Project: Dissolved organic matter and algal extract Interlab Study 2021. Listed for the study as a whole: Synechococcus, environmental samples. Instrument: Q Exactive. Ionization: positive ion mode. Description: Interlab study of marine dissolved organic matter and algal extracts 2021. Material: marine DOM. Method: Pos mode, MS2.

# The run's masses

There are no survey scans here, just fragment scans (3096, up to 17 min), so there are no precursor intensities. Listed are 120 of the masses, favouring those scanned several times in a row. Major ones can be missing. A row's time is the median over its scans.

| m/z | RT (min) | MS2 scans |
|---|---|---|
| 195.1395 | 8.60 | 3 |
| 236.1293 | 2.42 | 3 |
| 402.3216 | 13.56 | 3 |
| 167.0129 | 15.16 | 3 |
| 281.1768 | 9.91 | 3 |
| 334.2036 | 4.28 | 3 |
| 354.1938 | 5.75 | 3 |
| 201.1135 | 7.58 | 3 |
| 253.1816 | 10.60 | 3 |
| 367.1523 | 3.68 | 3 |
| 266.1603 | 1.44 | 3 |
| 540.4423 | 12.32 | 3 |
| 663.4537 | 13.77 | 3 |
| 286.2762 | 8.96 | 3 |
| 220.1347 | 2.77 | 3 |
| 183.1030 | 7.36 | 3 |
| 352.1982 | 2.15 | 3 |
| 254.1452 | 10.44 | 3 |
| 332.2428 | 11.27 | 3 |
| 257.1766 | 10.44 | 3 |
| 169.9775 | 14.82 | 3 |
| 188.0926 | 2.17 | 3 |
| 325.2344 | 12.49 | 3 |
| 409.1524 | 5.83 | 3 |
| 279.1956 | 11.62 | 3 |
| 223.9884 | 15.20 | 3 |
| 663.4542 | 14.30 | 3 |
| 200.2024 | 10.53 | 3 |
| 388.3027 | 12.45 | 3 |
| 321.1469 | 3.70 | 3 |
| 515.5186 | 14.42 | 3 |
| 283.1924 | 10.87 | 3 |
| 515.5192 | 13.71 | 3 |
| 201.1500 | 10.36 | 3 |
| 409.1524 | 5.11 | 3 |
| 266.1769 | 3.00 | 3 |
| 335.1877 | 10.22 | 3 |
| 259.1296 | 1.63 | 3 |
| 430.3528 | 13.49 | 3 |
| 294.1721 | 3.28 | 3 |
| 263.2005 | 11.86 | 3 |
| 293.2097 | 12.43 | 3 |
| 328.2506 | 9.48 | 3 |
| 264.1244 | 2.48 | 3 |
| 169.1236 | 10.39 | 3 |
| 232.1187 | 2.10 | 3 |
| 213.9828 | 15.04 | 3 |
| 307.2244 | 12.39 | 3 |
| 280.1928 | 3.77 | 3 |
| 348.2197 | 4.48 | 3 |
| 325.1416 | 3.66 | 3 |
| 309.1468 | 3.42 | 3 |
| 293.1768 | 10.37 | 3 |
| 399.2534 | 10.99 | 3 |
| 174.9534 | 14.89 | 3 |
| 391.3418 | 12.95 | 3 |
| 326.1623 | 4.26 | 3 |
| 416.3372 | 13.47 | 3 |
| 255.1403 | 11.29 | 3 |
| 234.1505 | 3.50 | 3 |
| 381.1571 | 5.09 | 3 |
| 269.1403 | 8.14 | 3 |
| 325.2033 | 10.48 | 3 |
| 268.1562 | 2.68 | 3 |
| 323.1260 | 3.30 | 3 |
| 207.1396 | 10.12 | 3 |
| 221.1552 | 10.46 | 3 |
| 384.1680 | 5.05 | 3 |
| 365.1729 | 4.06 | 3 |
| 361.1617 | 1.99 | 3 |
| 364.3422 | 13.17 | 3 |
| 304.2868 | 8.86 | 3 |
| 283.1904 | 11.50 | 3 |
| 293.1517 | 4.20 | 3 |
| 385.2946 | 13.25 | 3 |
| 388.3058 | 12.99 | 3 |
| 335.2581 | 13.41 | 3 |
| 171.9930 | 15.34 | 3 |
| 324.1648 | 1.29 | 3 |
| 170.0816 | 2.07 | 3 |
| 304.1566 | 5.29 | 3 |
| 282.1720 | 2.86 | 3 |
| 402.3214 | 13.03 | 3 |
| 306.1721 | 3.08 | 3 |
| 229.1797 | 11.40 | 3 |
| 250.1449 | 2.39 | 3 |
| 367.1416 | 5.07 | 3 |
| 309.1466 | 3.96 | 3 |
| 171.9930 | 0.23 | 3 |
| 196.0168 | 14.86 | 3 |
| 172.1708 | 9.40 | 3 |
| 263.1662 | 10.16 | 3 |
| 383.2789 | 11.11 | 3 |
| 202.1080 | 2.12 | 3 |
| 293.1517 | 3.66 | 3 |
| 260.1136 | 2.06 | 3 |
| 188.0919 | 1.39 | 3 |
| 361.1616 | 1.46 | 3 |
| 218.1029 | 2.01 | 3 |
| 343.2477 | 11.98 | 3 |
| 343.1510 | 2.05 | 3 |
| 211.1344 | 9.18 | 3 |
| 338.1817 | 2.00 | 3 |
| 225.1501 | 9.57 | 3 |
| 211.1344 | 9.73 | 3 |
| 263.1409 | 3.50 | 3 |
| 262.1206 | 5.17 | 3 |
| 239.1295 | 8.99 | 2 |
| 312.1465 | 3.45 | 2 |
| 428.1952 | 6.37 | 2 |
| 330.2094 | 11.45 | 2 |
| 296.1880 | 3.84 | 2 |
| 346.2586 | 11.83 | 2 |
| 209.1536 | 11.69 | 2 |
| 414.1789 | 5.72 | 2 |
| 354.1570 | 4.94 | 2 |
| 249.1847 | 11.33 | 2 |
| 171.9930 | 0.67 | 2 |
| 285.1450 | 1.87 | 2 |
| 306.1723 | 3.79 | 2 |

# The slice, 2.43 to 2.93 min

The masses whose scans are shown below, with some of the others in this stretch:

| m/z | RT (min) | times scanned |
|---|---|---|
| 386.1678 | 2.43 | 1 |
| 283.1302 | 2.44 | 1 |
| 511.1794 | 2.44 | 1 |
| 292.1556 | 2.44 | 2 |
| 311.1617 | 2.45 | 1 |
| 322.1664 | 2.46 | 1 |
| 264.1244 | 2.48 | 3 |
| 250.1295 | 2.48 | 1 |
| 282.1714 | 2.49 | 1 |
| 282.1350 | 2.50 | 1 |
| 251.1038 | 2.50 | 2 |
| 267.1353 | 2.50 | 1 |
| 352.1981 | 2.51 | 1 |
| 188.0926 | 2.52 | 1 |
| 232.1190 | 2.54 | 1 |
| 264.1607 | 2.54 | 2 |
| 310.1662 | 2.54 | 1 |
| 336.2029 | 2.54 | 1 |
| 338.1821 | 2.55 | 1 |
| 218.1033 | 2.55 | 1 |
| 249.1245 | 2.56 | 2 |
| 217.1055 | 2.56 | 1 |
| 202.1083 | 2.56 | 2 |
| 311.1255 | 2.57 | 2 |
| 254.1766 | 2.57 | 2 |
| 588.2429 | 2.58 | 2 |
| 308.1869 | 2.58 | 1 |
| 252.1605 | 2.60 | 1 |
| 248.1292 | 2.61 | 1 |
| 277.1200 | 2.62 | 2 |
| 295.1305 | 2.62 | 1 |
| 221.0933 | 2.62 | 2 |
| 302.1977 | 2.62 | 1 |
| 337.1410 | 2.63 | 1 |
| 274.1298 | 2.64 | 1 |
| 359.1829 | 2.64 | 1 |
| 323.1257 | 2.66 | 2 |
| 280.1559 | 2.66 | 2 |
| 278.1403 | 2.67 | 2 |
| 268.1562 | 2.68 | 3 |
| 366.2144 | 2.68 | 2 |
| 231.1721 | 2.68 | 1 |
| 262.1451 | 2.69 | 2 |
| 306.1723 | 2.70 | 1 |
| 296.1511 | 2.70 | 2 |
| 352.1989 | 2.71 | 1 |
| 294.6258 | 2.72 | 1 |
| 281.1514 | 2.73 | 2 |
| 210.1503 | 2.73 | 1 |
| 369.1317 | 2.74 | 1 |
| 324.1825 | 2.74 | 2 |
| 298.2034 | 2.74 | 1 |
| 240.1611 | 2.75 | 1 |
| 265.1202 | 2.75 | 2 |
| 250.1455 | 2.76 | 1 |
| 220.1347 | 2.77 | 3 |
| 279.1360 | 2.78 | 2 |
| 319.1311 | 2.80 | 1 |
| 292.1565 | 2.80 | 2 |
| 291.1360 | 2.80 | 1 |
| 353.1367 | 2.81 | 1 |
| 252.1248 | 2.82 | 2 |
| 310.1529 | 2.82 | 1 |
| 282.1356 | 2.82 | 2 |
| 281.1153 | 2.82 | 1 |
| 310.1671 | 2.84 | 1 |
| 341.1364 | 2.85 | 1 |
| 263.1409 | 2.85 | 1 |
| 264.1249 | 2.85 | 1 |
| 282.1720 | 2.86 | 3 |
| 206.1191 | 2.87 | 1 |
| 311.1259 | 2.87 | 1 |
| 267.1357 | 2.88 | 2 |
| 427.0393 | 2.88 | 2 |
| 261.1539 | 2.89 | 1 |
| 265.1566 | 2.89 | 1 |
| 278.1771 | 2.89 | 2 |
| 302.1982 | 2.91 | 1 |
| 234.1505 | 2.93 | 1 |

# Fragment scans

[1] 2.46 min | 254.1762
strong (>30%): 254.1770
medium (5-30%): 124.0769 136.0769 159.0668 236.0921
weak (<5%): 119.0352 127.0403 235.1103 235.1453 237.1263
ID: Best ion formula, uncertain: C14H24NO3+. Confidence 0.82.
Assigned peaks:
124.0769: C7H10NO+ loss of C7H14O2
127.0403: C6H7O3+ loss of C8H17N
136.0769: C8H10NO+ loss of C6H14O2
254.1770: C14H24NO3+ precursor

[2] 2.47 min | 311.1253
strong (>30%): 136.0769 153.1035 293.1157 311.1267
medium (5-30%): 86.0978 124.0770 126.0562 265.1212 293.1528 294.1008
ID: Ion C14H19N2O6+, likely [M+H]+ of C14H18N2O6; structure open. A better scan would help confirm this. Confidence 0.72.
Assigned peaks:
86.0978: C5H12N+
124.0770: C7H10NO+ loss of C7H9NO5
126.0562: C6H8NO2+ loss of C8H11NO4
136.0769: C8H10NO+ loss of C6H9NO5
153.1035: C8H13N2O+ loss of C6H6O5
265.1212: C13H17N2O4+ loss of CH2O2
293.1157: C14H17N2O5+ loss of H2O
294.1008: C14H16NO6+ loss of NH3
311.1267: C14H19N2O6+ precursor

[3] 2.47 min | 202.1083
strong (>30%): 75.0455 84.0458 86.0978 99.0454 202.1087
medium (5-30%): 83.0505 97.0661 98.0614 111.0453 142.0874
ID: Ion formula C9H16NO4+; adduct and structure open. Confidence 1.00.
Assigned peaks:
75.0455: C3H7O2+ loss of C6H9NO2
83.0505: C5H7O+ loss of C4H9NO3
84.0458: C4H6NO+ loss of C5H10O3
86.0978: C5H12N+ loss of C4H4O4
97.0661: C6H9O+ loss of C3H7NO3
98.0614: C5H8NO+ loss of C4H8O3
99.0454: C5H7O2+ loss of C4H9NO2
111.0453: C6H7O2+ loss of C3H9NO2
142.0874: C7H12NO2+ loss of C2H4O2
202.1087: C9H16NO4+ precursor

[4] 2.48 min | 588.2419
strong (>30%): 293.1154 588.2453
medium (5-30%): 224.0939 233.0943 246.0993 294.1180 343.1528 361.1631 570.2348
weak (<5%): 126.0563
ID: Neutral losses: H2O to 570.2348. Tentative formulas, best first: C29H38N3O8S+ 0.26. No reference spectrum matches.

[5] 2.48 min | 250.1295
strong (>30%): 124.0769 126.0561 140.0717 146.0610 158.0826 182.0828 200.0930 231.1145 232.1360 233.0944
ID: Best ion formula, uncertain: C10H20NO6+. Another ion of the same compound would help confirm this. Confidence 0.76.
Assigned peaks:
124.0769: C7H10NO+
126.0561: C6H8NO2+
140.0717: C7H10NO2+
146.0610: C9H8NO+
158.0826: C7H12NO3+ loss of C3H8O3
182.0828: C9H12NO3+
200.0930: C9H14NO4+

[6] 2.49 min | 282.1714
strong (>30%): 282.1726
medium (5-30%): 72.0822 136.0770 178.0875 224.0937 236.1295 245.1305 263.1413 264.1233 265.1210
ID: Best ion formula, uncertain: C15H24NO4+. Confidence 0.78.
Assigned peaks:
72.0822: C4H10N+
136.0770: C8H10NO+ loss of C7H14O3
178.0875: C10H12NO2+ loss of C5H12O2
224.0937: C11H14NO4+ loss of C4H10
282.1726: C15H24NO4+ precursor

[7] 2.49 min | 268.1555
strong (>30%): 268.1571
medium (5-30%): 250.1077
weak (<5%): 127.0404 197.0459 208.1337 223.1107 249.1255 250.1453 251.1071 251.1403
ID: Best ion formula, uncertain: C14H22NO4+. Another ion of the same compound would help confirm this.

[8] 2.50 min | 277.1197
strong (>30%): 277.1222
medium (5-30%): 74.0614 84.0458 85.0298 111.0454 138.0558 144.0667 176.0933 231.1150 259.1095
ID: Ion formula C14H17N2O4+; adduct and structure open. Confidence 0.99.
Assigned peaks:
74.0614: C3H8NO+
84.0458: C4H6NO+ loss of C10H11NO3
85.0298: C4H5O2+ loss of C10H12N2O2
111.0454: C6H7O2+ loss of C8H10N2O2
138.0558: C7H8NO2+ loss of C7H9NO2
144.0667: C6H10NO3+ loss of C8H7NO
231.1150: C13H15N2O2+ loss of CH2O2
259.1095: C14H15N2O3+ loss of H2O
277.1222: C14H17N2O4+ precursor

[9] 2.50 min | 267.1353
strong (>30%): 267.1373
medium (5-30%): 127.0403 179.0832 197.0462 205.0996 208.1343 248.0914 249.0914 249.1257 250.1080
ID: Best ion formula, uncertain: C13H19N2O4+. Confidence 0.79.
Assigned peaks:
127.0403: C6H7O3+ loss of C7H12N2O
179.0832: C9H11N2O2+ loss of C4H8O2
205.0996: C11H13N2O2+ loss of C2H6O2
249.1257: C13H17N2O3+ loss of H2O
267.1373: C13H19N2O4+ precursor

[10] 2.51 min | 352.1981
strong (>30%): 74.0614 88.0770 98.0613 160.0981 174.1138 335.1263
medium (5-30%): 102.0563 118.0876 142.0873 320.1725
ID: Ion C15H30NO8+, likely [M+H]+ of C15H29NO8; structure open. Confidence 0.90. Class: Organooxygen compounds.
Assigned peaks:
74.0614: C3H8NO+
88.0770: C4H10NO+
98.0613: C5H8NO+
102.0563: C4H8NO2+
118.0876: C5H12NO2+
142.0873: C7H12NO2+
160.0981: C7H14NO3+ loss of C8H16O5
174.1138: C8H16NO3+ loss of C7H14O5
320.1725: C14H26NO7+ loss of CH4O

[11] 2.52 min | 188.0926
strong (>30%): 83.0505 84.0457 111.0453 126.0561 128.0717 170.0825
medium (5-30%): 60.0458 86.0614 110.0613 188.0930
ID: Ion formula C8H14NO4+; adduct and structure open. Confidence 1.00. Class: Organooxygen compounds.
Assigned peaks:
60.0458: C2H6NO+ loss of C6H8O3
83.0505: C5H7O+ loss of C3H7NO3
84.0457: C4H6NO+ loss of C4H8O3
86.0614: C4H8NO+ loss of C4H6O3
110.0613: C6H8NO+ loss of C2H6O3
111.0453: C6H7O2+ loss of C2H7NO2
126.0561: C6H8NO2+ loss of C2H6O2
128.0717: C6H10NO2+ loss of C2H4O2
170.0825: C8H12NO3+ loss of H2O
188.0930: C8H14NO4+ precursor

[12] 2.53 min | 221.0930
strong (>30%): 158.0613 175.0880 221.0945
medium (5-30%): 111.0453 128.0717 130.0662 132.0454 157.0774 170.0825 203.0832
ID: [M+H]+ of C11H12N2O3; a weak lead is Oxindolylalanine, NC(CC1C(=O)Nc2ccccc21)C(=O)O or something close to it. Confidence 0.50.
Chance of each structure for C11H12N2O3 [M+H]+:
Oxindolylalanine, NC(CC1C(=O)Nc2ccccc21)C(=O)O (0.21)
none of these (0.79)
Assigned peaks:
111.0453: C6H7O2+ loss of C5H6N2O
128.0717: C6H10NO2+ loss of C5H3NO
130.0662: C9H8N+ loss of C2H5NO3
132.0454: C8H6NO+ loss of C3H7NO2
157.0774: C10H9N2+ loss of CH2O2 + H2O
158.0613: C10H8NO+ loss of CH5NO2
175.0880: C10H11N2O+ loss of CH2O2
203.0832: C11H11N2O2+ loss of H2O
221.0945: C11H13N2O3+ precursor

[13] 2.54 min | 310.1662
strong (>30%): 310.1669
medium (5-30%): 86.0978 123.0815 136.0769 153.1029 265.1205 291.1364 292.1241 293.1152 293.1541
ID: Small ions: 86.0978 C5H12N+. Formula: undetermined. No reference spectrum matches.

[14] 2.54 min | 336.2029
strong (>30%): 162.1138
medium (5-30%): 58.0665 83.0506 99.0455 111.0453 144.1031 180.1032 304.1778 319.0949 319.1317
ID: Ion C15H30NO7+, likely [M+H]+ of C15H29NO7; structure open. Confidence 0.74.
Assigned peaks:
58.0665: C3H8N+
83.0506: C5H7O+
99.0455: C5H7O2+
111.0453: C6H7O2+
144.1031: C7H14NO2+ loss of C8H16O5
162.1138: C7H16NO3+ loss of C8H14O4
180.1032: C10H14NO2+
304.1778: C14H26NO6+ loss of CH4O

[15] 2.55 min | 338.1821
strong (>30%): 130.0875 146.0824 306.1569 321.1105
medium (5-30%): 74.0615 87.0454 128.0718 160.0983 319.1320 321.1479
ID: Ion C14H28NO8+, likely [M+H]+ of C14H27NO8; structure open. Confidence 0.90.
Assigned peaks:
74.0615: C3H8NO+
87.0454: C4H7O2+
128.0718: C6H10NO2+
130.0875: C6H12NO2+
146.0824: C6H12NO3+ loss of C8H16O5
160.0983: C7H14NO3+ loss of C7H14O5
306.1569: C13H24NO7+ loss of CH4O

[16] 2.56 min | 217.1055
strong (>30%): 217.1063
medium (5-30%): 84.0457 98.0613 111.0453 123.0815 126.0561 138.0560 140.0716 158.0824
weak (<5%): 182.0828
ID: Small ions: 98.0613 C5H8NO+, 84.0457 C4H6NO+. Formula: undetermined. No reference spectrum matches.

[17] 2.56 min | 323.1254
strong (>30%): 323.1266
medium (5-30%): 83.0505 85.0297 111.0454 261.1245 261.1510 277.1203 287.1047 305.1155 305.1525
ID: Best ion formula, uncertain: C15H19N2O6+. Confidence 0.81.
Assigned peaks:
83.0505: C5H7O+
85.0297: C4H5O2+
111.0454: C6H7O2+
277.1203: C14H17N2O4+ loss of CH2O2
287.1047: C15H15N2O4+ loss of 2 H2O
305.1155: C15H17N2O5+ loss of H2O
323.1266: C15H19N2O6+ precursor

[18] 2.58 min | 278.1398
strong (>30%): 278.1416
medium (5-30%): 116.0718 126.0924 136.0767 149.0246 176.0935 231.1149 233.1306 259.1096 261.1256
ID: Small ions: 116.0718 C5H10NO2+. Formula: undetermined. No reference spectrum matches.

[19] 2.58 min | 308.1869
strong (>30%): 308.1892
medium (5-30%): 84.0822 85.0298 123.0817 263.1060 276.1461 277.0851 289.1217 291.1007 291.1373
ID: Small ions: 85.0298 C4H5O2+, 84.0822 C5H10N+. Formula: undetermined. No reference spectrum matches.

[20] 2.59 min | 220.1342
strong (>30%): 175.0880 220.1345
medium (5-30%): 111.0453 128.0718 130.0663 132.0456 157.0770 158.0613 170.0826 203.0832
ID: Ion C13H18NO2+, likely [M+H]+ of C13H17NO2; structure open.

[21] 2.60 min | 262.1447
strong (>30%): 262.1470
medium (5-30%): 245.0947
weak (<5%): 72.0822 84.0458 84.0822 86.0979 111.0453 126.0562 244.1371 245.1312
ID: Best ion formula, uncertain: C15H20NO3+. Confidence 0.82.
Assigned peaks:
72.0822: C4H10N+ loss of C11H10O3
84.0458: C4H6NO+ loss of C11H14O2
84.0822: C5H10N+ loss of C10H10O3
86.0979: C5H12N+ loss of C10H8O3
111.0453: C6H7O2+ loss of C9H13NO
126.0562: C6H8NO2+ loss of C9H12O
244.1371: C15H18NO2+ loss of H2O
262.1470: C15H20NO3+ precursor

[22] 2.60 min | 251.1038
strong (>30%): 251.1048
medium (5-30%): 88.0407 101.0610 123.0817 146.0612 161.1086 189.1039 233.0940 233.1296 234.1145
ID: Ion C12H15N2O4+, likely [M+H]+ of C12H14N2O4; structure open. Confidence 0.71.
Assigned peaks:
88.0407: C3H6NO2+ loss of C9H9NO2
101.0610: C5H9O2+ loss of C7H6N2O2
146.0612: C9H8NO+ loss of C3H7NO3
161.1086: C10H13N2+ loss of C2H2O4
189.1039: C11H13N2O+ loss of CH2O3
233.0940: C12H13N2O3+ loss of H2O
251.1048: C12H15N2O4+ precursor

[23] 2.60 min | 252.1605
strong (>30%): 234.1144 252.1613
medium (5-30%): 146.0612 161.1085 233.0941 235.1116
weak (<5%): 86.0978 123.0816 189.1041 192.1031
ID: Small ions: 86.0978 C5H12N+. Formula: undetermined. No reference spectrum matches.

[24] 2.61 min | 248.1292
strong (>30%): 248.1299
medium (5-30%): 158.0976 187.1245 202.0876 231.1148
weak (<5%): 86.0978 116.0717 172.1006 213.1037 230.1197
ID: Best ion formula, uncertain: C14H18NO3+.

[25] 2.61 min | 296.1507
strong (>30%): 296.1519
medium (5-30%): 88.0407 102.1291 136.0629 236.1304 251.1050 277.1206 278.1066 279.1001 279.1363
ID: Best ion formula, uncertain: C15H22NO5+. A better scan would help confirm this. Confidence 0.74.
Assigned peaks:
88.0407: C3H6NO2+
102.1291: C6H16N+ loss of C9H6O5
136.0629: C4H10NO4+ loss of C11H12O
236.1304: C13H18NO3+ loss of C2H4O2
296.1519: C15H22NO5+ precursor

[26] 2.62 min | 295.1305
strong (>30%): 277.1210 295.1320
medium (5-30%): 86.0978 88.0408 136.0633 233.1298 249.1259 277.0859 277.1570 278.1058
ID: [M+H]+ of C14H18N2O5, probably NC(=O)CCC(NC(Cc1ccccc1)C(=O)O)C(=O)O. Confidence 0.75.
Chance of each structure for C14H18N2O5 [M+H]+:
NC(=O)CCC(NC(Cc1ccccc1)C(=O)O)C(=O)O (0.75)
Glutamylphenylalanine, NC(CCC(=O)NC(Cc1ccccc1)C(=O)O)C(=O)O (0.15)
none of these (0.10)
Assigned peaks:
86.0978: C5H12N+
88.0408: C3H6NO2+
249.1259: C13H17N2O3+ loss of CH2O2
277.1210: C14H17N2O4+ loss of H2O
278.1058: C14H16NO5+ loss of NH3
295.1320: C14H19N2O5+ precursor

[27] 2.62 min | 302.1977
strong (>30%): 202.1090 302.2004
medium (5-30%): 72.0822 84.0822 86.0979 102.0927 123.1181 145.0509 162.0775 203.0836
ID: Tentative formulas, best first: C15H28NO5+ 0.78. Top candidate: [M+H]+ of C15H27NO5. If C15H28NO5+: fragment formulas: 202.1090 C9H16NO4+, 162.0775 C6H12NO4+, 145.0509 C6H9O4+, 123.1181 C9H15+, 102.0927 C5H12NO+, 86.0979 C5H12N+, 84.0822 C5H10N+, 72.0822 C4H10N+. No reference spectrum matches.

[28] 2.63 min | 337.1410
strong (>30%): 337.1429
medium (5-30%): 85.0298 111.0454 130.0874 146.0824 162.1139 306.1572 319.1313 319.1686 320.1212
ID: Ion formula C16H21N2O6+; adduct and structure open. Confidence 0.98.
Assigned peaks:
85.0298: C4H5O2+
111.0454: C6H7O2+
130.0874: C6H12NO2+
146.0824: C6H12NO3+ loss of C10H9NO3
162.1139: C7H16NO3+ loss of C9H5NO3
319.1313: C16H19N2O5+ loss of H2O
337.1429: C16H21N2O6+ precursor

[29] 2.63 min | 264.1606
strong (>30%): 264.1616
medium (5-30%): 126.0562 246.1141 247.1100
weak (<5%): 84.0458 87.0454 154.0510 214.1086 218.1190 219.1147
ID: Best ion formula, uncertain: C15H22NO3+. A better scan would help confirm this. Confidence 0.82.
Assigned peaks:
84.0458: C4H6NO+ loss of C11H16O2
87.0454: C4H7O2+ loss of C11H15NO
126.0562: C6H8NO2+ loss of C9H14O
154.0510: C7H8NO3+ loss of C8H14
218.1190: C13H16NO2+ loss of C2H6O
264.1616: C15H22NO3+ precursor

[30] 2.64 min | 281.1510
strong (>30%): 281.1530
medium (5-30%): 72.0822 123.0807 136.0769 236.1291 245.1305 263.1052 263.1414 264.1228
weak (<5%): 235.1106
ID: Ion formula C14H21N2O4+; adduct and structure open. Confidence 1.00. Class: Carboxylic acids and derivatives.
Assigned peaks:
72.0822: C4H10N+
136.0769: C8H10NO+ loss of C6H11NO3
235.1106: C12H15N2O3+ loss of C2H6O
245.1305: C14H17N2O2+ loss of 2 H2O
263.1414: C14H19N2O3+ loss of H2O
281.1530: C14H21N2O4+ precursor

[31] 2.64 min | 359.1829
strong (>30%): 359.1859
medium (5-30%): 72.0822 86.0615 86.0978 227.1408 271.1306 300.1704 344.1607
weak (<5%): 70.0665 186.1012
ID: Ion C16H27N2O7+, likely [M+H]+ of C16H26N2O7; structure open. Confidence 0.84.
Assigned peaks:
70.0665: C4H8N+
72.0822: C4H10N+
86.0615: C4H8NO+
86.0978: C5H12N+
227.1408: C11H19N2O3+ loss of C5H8O4
271.1306: C12H19N2O5+ loss of C4H8O2
300.1704: C14H24N2O5+•
344.1607: C15H24N2O7+•
359.1859: C16H27N2O7+ precursor

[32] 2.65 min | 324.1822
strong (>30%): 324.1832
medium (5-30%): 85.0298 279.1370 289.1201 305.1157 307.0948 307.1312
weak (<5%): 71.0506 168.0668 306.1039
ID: Small ions: 85.0298 C4H5O2+, 71.0506 C4H7O+. Formula: undetermined. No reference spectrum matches.

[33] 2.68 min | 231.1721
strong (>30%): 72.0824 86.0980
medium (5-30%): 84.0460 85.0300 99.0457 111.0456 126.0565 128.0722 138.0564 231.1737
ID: [M+H]+ of C11H22N2O3; a weak lead is ValylIsoleucine, CCC(C)C(NC(=O)C(N)C(C)C)C(=O)O or something close to it. Confidence 0.51. Class: Carboxylic acids and derivatives.
Assigned peaks:
72.0824: C4H10N+ loss of C7H13NO3
84.0460: C4H6NO+ loss of C7H17NO2
85.0300: C4H5O2+ loss of C7H18N2O
86.0980: C5H12N+ loss of C6H11NO3
99.0457: C5H7O2+ loss of C6H16N2O
111.0456: C6H7O2+
126.0565: C6H8NO2+
128.0722: C6H10NO2+ loss of C5H13NO
231.1737: C11H23N2O3+ precursor

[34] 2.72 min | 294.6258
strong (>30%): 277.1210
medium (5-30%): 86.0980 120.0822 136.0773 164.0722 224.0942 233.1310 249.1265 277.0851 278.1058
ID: Small ions: 86.0980 C5H12N+. Formula: undetermined. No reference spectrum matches.

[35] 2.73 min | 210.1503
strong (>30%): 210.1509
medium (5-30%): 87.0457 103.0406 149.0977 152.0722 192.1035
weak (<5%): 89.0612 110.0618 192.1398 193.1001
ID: Ion C12H20NO2+, likely [M+H]+ of C12H19NO2; structure open. Confidence 0.75.
Assigned peaks:
87.0457: C4H7O2+ loss of C8H13N
110.0618: C6H8NO+ loss of C6H12O
149.0977: C10H13O+ loss of C2H7NO
152.0722: C8H10NO2+ loss of C4H10
192.1398: C12H18NO+ loss of H2O
210.1509: C12H20NO2+ precursor

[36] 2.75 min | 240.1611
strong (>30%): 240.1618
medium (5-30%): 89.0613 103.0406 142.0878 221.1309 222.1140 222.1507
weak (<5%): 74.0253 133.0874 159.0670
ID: Ion C13H22NO3+, likely [M+H]+ of C13H21NO3; structure open. Confidence 0.77.
Assigned peaks:
74.0253: C2H4NO2+ loss of C11H18O
103.0406: C4H7O3+ loss of C9H15N
142.0878: C7H12NO2+ loss of C6H10O
222.1507: C13H20NO2+ loss of H2O
240.1618: C13H22NO3+ precursor

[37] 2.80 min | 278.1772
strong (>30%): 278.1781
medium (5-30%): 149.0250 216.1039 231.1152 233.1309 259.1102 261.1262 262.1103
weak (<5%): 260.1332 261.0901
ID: Best ion formula, uncertain: C16H24NO3+.

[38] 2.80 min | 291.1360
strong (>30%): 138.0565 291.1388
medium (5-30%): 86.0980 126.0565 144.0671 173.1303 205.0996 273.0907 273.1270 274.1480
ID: Ion formula C15H19N2O4+; adduct and structure open. Confidence 0.97.
Assigned peaks:
86.0980: C5H12N+
126.0565: C6H8NO2+ loss of C9H11NO2
138.0565: C7H8NO2+ loss of C8H11NO2
144.0671: C6H10NO3+ loss of C9H9NO
205.0996: C11H13N2O2+ loss of C4H6O2
273.1270: C15H17N2O3+ loss of H2O
291.1388: C15H19N2O4+ precursor

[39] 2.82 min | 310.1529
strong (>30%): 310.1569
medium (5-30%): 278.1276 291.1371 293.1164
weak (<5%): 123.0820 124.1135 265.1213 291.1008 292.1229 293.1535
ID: Neutral losses: CH4O to 278.1276. Small ions: 124.1135 C8H14N+. Formula: undetermined. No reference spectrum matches.

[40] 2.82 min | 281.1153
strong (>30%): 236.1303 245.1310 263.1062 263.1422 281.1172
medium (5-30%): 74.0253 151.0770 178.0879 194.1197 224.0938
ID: Ion C13H17N2O5+, likely [M+H]+ of C13H16N2O5; structure open. Confidence 0.86.
Assigned peaks:
74.0253: C2H4NO2+
151.0770: C9H11O2+ loss of C4H6N2O3
178.0879: C10H12NO2+ loss of C3H5NO3
194.1197: C11H16NO2+ loss of C2HNO3
224.0938: C11H14NO4+ loss of C2H3NO
263.1062: C13H15N2O4+ loss of H2O
281.1172: C13H17N2O5+ precursor

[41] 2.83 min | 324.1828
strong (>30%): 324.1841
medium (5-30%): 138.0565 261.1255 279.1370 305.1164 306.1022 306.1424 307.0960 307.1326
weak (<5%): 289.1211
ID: Best ion formula, uncertain: C17H26NO5+.

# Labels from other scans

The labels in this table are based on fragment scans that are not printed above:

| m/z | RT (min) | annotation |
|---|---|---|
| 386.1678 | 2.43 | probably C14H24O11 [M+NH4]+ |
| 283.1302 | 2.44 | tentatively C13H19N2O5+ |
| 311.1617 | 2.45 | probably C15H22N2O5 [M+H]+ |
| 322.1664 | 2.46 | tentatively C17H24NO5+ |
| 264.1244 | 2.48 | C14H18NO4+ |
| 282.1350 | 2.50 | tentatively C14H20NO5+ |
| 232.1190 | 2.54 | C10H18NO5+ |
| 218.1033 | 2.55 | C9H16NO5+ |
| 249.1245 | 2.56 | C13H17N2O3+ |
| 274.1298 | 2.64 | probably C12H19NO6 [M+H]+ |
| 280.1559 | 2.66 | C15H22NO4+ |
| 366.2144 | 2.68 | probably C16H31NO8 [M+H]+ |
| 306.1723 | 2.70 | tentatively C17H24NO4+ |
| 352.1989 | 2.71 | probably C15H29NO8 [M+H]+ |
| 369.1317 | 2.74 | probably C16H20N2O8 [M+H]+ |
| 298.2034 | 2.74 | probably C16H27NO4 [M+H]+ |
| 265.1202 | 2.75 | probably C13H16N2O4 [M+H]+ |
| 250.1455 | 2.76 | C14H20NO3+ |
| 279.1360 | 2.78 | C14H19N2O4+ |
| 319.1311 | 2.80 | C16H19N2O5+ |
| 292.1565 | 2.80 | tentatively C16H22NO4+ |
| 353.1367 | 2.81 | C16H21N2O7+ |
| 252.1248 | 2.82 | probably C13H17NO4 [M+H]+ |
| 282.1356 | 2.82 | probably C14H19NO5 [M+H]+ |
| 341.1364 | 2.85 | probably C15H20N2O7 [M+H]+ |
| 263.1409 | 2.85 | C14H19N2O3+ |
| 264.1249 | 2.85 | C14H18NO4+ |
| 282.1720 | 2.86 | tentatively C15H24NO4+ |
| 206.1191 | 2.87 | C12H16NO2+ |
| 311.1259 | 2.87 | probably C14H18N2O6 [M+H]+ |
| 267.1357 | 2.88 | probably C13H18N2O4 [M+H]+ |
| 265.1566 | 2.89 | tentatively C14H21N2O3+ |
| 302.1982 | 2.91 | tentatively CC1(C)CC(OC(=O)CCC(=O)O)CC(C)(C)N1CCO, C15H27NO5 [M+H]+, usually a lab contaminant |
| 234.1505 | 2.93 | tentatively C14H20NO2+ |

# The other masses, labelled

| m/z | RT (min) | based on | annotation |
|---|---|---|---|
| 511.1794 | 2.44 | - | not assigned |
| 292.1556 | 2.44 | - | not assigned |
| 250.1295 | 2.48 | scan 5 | tentatively C10H20NO6+ |
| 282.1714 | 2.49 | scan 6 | tentatively C15H24NO4+ |
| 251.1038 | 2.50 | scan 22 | probably C12H14N2O4 [M+H]+ |
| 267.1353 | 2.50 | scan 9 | tentatively C13H19N2O4+ |
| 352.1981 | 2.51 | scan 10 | probably C15H29NO8 [M+H]+ |
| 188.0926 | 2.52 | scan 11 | C8H14NO4+ |
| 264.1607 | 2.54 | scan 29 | tentatively C15H22NO3+ |
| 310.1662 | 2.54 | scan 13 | not assigned |
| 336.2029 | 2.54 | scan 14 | probably C15H29NO7 [M+H]+ |
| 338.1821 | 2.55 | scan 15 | probably C14H27NO8 [M+H]+ |
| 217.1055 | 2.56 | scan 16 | not assigned |
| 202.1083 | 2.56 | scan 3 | C9H16NO4+ |
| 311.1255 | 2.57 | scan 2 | probably C14H18N2O6 [M+H]+ |
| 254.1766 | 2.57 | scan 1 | tentatively C14H24NO3+ |
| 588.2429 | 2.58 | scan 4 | not assigned |
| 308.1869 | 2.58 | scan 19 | not assigned |
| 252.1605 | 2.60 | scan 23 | not assigned |
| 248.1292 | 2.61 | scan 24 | tentatively C14H18NO3+ |
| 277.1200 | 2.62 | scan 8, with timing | probably [M+H-H2O]+ of the molecule that gives 295.1305 (likely NC(=O)CCC(NC(Cc1ccccc1)C(=O)O)C(=O)O) |
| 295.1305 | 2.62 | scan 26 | likely NC(=O)CCC(NC(Cc1ccccc1)C(=O)O)C(=O)O, C14H18N2O5 [M+H]+ |
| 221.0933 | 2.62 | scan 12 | tentatively Oxindolylalanine or an isomer, C11H12N2O3 [M+H]+ |
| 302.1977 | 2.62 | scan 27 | not assigned |
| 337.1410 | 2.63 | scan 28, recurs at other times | C16H21N2O6+ (perhaps background, or a peak's tail) |
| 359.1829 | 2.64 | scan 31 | probably C16H26N2O7 [M+H]+ |
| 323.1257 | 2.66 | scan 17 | tentatively C15H19N2O6+ |
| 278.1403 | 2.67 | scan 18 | not assigned |
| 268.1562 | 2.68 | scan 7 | tentatively C14H22NO4+ |
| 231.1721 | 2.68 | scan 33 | tentatively ValylIsoleucine or an isomer, C11H22N2O3 [M+H]+ |
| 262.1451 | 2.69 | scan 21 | tentatively C15H20NO3+ |
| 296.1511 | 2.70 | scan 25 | tentatively C15H22NO5+ |
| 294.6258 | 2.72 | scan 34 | not assigned |
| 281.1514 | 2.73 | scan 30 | C14H21N2O4+ |
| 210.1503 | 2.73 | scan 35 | probably C12H19NO2 [M+H]+ |
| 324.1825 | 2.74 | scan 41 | tentatively C17H26NO5+ |
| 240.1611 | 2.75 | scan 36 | probably C13H21NO3 [M+H]+ |
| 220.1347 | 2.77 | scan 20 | probably C13H17NO2 [M+H]+ |
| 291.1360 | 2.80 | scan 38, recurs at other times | C15H19N2O4+ (perhaps background, or a peak's tail) |
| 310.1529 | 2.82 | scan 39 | not assigned |
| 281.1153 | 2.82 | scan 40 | probably C13H16N2O5 [M+H]+ |
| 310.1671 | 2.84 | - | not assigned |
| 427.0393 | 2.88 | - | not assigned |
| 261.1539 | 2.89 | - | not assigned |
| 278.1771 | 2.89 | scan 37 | tentatively C16H24NO3+ |

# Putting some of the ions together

- At 2.62 min, 2 masses probably come from one molecule, likely NC(=O)CCC(NC(Cc1ccccc1)C(=O)O)C(=O)O (C14H18N2O5): 295.1305 [M+H]+ and 277.1200 [M+H-H2O]+.